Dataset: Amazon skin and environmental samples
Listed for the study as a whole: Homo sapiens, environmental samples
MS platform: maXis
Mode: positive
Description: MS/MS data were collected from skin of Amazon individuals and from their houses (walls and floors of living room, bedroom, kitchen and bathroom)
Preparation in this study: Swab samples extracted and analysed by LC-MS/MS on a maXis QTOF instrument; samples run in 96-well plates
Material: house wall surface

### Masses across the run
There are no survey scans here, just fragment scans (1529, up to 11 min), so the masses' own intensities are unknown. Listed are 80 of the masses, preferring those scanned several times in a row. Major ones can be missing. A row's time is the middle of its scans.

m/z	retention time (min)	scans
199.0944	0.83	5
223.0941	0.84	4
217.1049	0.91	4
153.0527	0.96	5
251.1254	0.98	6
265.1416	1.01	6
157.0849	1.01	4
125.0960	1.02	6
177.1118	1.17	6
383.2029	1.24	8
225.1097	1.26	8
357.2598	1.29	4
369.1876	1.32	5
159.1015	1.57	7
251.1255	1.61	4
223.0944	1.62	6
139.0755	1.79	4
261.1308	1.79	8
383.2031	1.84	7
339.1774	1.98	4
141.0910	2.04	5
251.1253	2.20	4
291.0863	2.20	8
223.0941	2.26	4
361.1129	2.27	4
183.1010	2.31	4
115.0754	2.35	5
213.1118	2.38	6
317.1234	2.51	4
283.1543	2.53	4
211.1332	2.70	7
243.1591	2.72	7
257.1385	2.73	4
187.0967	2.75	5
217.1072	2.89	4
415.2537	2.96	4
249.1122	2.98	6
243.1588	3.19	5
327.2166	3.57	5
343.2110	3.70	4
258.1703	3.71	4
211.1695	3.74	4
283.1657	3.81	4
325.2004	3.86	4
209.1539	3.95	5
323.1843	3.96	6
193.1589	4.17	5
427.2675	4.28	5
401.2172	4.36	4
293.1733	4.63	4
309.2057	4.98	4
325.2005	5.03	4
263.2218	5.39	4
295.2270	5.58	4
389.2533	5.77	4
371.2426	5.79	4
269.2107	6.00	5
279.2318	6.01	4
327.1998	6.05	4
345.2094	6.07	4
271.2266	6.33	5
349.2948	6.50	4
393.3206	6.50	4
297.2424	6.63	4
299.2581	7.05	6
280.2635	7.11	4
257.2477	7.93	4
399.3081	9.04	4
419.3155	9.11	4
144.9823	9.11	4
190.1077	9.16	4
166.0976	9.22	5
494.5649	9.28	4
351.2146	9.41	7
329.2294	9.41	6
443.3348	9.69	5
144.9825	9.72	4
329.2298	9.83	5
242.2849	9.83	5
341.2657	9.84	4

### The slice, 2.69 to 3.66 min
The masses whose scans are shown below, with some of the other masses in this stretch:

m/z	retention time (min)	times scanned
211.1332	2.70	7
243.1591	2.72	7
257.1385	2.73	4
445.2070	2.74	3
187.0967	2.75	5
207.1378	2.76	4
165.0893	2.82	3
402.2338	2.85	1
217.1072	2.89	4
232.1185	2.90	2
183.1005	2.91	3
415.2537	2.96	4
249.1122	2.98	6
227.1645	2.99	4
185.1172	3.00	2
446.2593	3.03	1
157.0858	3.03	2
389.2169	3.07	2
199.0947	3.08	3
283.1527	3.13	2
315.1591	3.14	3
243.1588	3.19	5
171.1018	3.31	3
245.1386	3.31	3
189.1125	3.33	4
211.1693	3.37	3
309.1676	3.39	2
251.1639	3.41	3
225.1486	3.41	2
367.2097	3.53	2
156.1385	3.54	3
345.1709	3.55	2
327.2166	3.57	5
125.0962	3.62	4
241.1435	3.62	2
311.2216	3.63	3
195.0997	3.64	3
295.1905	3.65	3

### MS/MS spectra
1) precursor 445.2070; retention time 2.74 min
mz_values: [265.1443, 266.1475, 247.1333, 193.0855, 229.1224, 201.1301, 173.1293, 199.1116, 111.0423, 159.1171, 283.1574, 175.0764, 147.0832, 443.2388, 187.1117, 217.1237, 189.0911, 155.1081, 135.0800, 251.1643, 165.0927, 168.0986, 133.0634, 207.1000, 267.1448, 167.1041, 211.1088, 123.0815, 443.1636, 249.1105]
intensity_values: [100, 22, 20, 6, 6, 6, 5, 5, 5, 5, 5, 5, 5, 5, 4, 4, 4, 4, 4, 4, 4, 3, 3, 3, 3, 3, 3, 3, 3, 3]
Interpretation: Assigned ions: 265.1443 C15H21O4+, 247.1333 C15H19O3+, 229.1224 C15H17O2+, 193.0855 C11H13O3+. C21H32O10, [M+H]+: CC(C=CC1(O)C2(C)COC1(C)CC(OC1OC(CO)C(O)C(O)C1O)C2)=CC(=O)O or an isomer (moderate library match).

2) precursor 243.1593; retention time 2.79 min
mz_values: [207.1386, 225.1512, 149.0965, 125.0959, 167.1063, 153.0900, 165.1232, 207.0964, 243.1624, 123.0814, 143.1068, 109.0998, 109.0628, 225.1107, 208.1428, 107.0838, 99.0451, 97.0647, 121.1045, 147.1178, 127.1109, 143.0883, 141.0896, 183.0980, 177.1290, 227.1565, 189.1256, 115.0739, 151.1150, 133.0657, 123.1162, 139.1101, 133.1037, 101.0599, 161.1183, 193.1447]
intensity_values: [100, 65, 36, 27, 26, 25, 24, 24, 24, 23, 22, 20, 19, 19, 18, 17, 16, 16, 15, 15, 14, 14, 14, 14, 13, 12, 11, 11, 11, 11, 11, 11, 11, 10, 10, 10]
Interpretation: Peaks explained: 207.1386 C13H19O2+, 167.1063 C10H15O2+, 149.0965 C10H13O+, 125.0959 C8H13O+. C13H23O4+; most likely C13H22O4 as [M+H]+. No structure assigned. Confidence 0.91.

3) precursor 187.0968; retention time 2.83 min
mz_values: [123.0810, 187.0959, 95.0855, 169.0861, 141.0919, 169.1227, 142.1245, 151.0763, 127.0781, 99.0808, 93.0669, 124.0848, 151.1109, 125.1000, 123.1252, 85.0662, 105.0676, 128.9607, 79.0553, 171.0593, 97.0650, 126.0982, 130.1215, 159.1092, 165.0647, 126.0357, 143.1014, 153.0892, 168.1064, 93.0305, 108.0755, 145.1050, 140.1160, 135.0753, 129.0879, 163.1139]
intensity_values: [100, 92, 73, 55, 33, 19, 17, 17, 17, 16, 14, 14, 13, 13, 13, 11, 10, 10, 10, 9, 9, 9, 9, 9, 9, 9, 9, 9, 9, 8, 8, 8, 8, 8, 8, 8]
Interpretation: Peaks explained: 169.0861 C9H13O3+, 141.0919 C8H13O2+, 123.0810 C8H11O+, 95.0855 C7H11+. Ion formula C9H15O4+; adduct and structure open. Confidence 0.99.

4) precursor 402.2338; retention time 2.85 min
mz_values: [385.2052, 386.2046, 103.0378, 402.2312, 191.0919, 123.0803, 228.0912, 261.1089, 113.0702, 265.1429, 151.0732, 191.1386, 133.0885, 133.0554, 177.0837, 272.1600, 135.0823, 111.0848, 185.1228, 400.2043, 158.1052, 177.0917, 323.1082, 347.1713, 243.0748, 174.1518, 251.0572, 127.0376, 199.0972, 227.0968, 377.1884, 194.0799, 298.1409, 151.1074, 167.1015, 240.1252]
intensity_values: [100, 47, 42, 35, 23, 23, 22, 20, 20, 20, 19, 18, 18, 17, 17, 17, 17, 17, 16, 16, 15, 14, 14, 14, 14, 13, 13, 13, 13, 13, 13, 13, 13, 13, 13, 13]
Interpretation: Losses from the precursor: NH3 to 385.2052. Low-mass fragments fit 151.1074 C5H15N2O3+, 113.0702 C5H9N2O+.

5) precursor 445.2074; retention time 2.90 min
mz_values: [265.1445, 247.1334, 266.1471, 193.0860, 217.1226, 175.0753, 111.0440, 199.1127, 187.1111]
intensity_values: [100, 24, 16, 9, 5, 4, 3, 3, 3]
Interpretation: Peaks explained: 265.1445 C15H21O4+, 247.1334 C15H19O3+, 217.1226 C14H17O2+, 199.1127 C14H15O+, 193.0860 C11H13O3+, 111.0440 C6H7O2+. [M+H]+ of C21H32O10; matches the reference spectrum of CC(C=CC1(O)C2(C)COC1(C)CC(OC1OC(CO)C(O)C(O)C1O)C2)=CC(=O)O. No standard was run, so an isomer is possible.

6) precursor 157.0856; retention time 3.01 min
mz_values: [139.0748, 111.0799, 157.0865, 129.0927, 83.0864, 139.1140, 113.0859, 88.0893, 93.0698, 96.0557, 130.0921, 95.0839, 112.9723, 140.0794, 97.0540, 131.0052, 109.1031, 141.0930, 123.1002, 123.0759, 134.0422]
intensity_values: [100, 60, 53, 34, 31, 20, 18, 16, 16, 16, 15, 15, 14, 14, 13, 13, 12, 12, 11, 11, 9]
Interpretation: Fragments: 139.0748 C8H11O2+, 111.0799 C7H11O+, 93.0698 C7H9+, 83.0864 C6H11+. Ion formula C8H13O3+; adduct and structure open. Confidence 0.91.

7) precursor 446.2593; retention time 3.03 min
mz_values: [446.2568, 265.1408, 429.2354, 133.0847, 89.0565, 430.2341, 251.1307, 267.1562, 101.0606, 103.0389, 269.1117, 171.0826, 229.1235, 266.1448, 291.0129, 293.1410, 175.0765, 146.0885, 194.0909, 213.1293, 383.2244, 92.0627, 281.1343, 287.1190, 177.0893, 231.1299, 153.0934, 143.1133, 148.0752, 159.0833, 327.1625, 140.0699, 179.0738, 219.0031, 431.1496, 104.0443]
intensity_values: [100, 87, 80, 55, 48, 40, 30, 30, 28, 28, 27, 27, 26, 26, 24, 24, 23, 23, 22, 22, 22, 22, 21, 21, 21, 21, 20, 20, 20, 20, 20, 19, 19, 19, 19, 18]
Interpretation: Low-mass fragments fit 103.0389 C4H7O3+, 101.0606 C5H9O2+.

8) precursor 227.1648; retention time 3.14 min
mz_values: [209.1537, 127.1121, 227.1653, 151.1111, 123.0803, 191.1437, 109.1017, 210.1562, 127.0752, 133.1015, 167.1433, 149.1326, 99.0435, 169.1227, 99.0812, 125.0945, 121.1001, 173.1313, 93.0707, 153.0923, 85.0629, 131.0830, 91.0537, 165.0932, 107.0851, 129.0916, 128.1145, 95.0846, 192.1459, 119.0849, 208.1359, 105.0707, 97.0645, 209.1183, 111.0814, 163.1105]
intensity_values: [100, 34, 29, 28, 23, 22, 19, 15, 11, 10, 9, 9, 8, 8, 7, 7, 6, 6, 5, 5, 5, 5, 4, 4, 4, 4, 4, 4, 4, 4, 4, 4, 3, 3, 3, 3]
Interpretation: Fragments: 209.1537 C13H21O2+, 191.1437 C13H19O+, 151.1111 C10H15O+, 127.1121 C8H15O+, 123.0803 C8H11O+, 109.1017 C8H13+. Ion formula C13H23O3+; adduct and structure open. Confidence 1.00.

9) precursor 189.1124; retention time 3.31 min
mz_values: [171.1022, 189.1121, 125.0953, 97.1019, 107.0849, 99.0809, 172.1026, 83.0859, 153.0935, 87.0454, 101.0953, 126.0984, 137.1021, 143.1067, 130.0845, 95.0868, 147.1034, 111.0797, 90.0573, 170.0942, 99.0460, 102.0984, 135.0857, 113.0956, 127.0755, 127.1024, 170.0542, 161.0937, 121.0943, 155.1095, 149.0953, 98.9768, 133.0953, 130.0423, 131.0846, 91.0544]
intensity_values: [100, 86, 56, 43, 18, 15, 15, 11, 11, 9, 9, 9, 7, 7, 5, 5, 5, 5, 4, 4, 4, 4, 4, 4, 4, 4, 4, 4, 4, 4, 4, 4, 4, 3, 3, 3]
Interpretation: Fragments: 171.1022 C9H15O3+, 125.0953 C8H13O+, 107.0849 C8H11+, 101.0953 C6H13O+, 97.1019 C7H13+, 83.0859 C6H11+. Tentative: Azelaic acid (C9H16O4, [M+H]+), O=C(O)CCCCCCCC(=O)O, or a close isomer. In shorthand, FA 9:1;O2.

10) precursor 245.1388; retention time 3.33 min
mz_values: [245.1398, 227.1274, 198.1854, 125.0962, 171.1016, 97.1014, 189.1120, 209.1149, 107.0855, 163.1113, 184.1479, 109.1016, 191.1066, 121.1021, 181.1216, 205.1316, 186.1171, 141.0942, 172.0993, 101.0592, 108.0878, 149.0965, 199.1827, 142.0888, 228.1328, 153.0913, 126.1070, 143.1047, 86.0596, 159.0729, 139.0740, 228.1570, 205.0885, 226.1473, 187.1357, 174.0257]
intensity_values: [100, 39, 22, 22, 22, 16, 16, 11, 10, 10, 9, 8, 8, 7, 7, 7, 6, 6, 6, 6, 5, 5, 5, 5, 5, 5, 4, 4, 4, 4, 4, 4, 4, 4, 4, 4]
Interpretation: Peaks explained: 227.1274 C12H19O4+, 171.1016 C9H15O3+, 125.0962 C8H13O+. Ion formula C12H21O5+; adduct and structure open. Confidence 0.94.

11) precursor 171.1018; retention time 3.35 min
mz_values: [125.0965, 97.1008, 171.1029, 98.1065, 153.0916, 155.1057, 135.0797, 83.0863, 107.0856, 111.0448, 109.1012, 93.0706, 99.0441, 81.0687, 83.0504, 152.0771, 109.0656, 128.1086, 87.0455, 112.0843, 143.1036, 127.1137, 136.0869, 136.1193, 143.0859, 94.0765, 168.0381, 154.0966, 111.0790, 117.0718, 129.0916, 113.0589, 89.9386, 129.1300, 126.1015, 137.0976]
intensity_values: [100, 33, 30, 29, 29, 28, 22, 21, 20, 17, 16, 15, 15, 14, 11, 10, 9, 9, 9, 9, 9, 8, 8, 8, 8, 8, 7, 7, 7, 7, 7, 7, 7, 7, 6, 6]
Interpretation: Fragments: 153.0916 C9H13O2+, 135.0797 C9H11O+, 125.0965 C8H13O+, 97.1008 C7H13+. Ion formula C9H15O3+; adduct and structure open. Confidence 0.99.

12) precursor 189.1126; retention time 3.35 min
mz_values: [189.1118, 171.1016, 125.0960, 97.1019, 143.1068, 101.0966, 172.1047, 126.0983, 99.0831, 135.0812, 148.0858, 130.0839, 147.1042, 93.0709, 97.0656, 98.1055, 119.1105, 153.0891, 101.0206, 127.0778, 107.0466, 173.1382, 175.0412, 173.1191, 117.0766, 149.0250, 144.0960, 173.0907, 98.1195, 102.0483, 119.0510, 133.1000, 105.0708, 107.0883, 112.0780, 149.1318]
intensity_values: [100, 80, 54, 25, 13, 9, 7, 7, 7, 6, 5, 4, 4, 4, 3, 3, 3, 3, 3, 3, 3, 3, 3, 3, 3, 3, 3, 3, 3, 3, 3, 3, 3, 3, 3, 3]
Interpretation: Assigned ions: 171.1016 C9H15O3+, 125.0960 C8H13O+. Level 3: C9H16O4 | [M+H]+ | Azelaic acid or isomer | O=C(O)CCCCCCCC(=O)O Shorthand FA 9:1;O2.

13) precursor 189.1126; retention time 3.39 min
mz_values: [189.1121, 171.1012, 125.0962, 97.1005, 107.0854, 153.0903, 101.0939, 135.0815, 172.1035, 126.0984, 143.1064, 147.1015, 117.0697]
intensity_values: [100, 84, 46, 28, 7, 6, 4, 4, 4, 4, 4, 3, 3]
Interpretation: Assigned product ions: 171.1012 C9H15O3+, 153.0903 C9H13O2+, 135.0815 C9H11O+, 125.0962 C8H13O+, 107.0854 C8H11+, 97.1005 C7H13+. Putatively Azelaic acid (C9H16O4, [M+H]+): O=C(O)CCCCCCCC(=O)O

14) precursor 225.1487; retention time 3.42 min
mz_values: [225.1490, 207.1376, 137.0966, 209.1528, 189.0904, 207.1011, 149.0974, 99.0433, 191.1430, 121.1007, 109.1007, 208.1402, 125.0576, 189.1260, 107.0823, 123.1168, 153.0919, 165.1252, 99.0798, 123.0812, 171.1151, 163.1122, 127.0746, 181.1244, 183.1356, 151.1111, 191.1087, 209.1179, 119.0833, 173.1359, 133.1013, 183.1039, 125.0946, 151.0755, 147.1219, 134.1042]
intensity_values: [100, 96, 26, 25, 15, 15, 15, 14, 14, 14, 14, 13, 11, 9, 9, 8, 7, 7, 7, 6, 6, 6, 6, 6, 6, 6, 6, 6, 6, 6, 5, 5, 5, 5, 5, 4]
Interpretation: Fragment formulas: 207.1376 C13H19O2+, 137.0966 C9H13O+. Ion formula C13H21O3+; adduct and structure open. Confidence 1.00.

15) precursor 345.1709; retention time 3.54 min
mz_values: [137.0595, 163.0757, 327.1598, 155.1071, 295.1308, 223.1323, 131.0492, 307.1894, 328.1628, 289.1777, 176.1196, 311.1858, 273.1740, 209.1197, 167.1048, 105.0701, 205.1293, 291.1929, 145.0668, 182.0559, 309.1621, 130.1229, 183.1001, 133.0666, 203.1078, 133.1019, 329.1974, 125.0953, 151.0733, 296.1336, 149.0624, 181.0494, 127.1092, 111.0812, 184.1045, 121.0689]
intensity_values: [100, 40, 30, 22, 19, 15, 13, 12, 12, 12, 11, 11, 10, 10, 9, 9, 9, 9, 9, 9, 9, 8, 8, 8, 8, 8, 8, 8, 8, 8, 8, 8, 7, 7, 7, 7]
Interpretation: Fragment formulas: 163.0757 C10H11O2+, 137.0595 C8H9O2+. Ion formula C20H25O5+; adduct and structure open. Confidence 1.00.
Candidates, with the chance of each: 0.24 Secoisolariciresinol, COc1cc(CC(CO)C(CO)Cc2ccc(O)c(OC)c2)ccc1O as [M+H-H2O]+; 0.08 3,4-Divanillyltetrahydrofuran, COc1cc(CC2COCC2Cc2ccc(O)c(OC)c2)ccc1O as [M+H]+; 0.68 not listed

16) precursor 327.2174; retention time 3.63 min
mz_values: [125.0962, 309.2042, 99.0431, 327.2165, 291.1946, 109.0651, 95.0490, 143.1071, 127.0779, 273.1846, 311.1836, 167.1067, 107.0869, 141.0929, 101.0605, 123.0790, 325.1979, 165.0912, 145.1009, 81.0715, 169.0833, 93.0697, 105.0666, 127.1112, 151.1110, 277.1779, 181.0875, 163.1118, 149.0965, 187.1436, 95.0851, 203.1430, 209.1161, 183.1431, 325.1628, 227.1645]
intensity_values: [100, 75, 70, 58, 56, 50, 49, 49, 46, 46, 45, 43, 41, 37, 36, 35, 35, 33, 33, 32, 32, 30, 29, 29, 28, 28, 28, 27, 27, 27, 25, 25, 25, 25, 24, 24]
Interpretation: Peaks explained: 309.2042 C18H29O4+, 291.1946 C18H27O3+, 125.0962 C8H13O+, 99.0431 C5H7O2+. Ion formula C18H31O5+; adduct and structure open. Confidence 0.97.

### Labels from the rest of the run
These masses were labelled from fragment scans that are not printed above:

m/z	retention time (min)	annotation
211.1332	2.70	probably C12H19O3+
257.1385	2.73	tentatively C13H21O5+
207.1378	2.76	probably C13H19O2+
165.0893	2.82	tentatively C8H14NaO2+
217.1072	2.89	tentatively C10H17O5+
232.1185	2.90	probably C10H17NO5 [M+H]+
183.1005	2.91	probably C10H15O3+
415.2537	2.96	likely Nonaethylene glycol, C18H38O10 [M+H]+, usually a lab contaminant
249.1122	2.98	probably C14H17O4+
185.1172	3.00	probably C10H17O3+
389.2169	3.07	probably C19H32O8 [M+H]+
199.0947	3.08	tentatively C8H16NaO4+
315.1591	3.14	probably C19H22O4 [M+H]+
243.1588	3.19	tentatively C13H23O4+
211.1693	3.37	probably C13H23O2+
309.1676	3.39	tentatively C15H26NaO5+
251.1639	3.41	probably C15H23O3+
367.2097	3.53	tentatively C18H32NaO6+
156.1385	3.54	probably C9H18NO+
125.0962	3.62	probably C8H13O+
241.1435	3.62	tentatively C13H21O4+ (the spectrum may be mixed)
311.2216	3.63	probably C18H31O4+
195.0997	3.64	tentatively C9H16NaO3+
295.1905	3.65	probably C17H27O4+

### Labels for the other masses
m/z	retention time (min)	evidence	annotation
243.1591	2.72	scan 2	probably C13H22O4 [M+H]+
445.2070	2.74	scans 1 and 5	putatively CC(C=CC1(O)C2(C)COC1(C)CC(OC1OC(CO)C(O)C(O)C1O)C2)=CC(=O)O or an isomer, C21H32O10 [M+H]+
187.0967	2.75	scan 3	C9H15O4+
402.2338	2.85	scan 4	unassigned
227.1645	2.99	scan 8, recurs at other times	C13H23O3+ (perhaps background, or a peak's tail)
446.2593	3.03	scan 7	unassigned
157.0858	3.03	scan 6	C8H13O3+
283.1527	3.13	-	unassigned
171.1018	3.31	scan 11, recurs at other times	C9H15O3+ (perhaps background, or a peak's tail)
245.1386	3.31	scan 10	C12H21O5+
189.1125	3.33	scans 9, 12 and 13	putatively Azelaic acid, C9H16O4 [M+H]+
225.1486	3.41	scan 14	C13H21O3+
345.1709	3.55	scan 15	C20H25O5+
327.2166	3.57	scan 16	C18H31O5+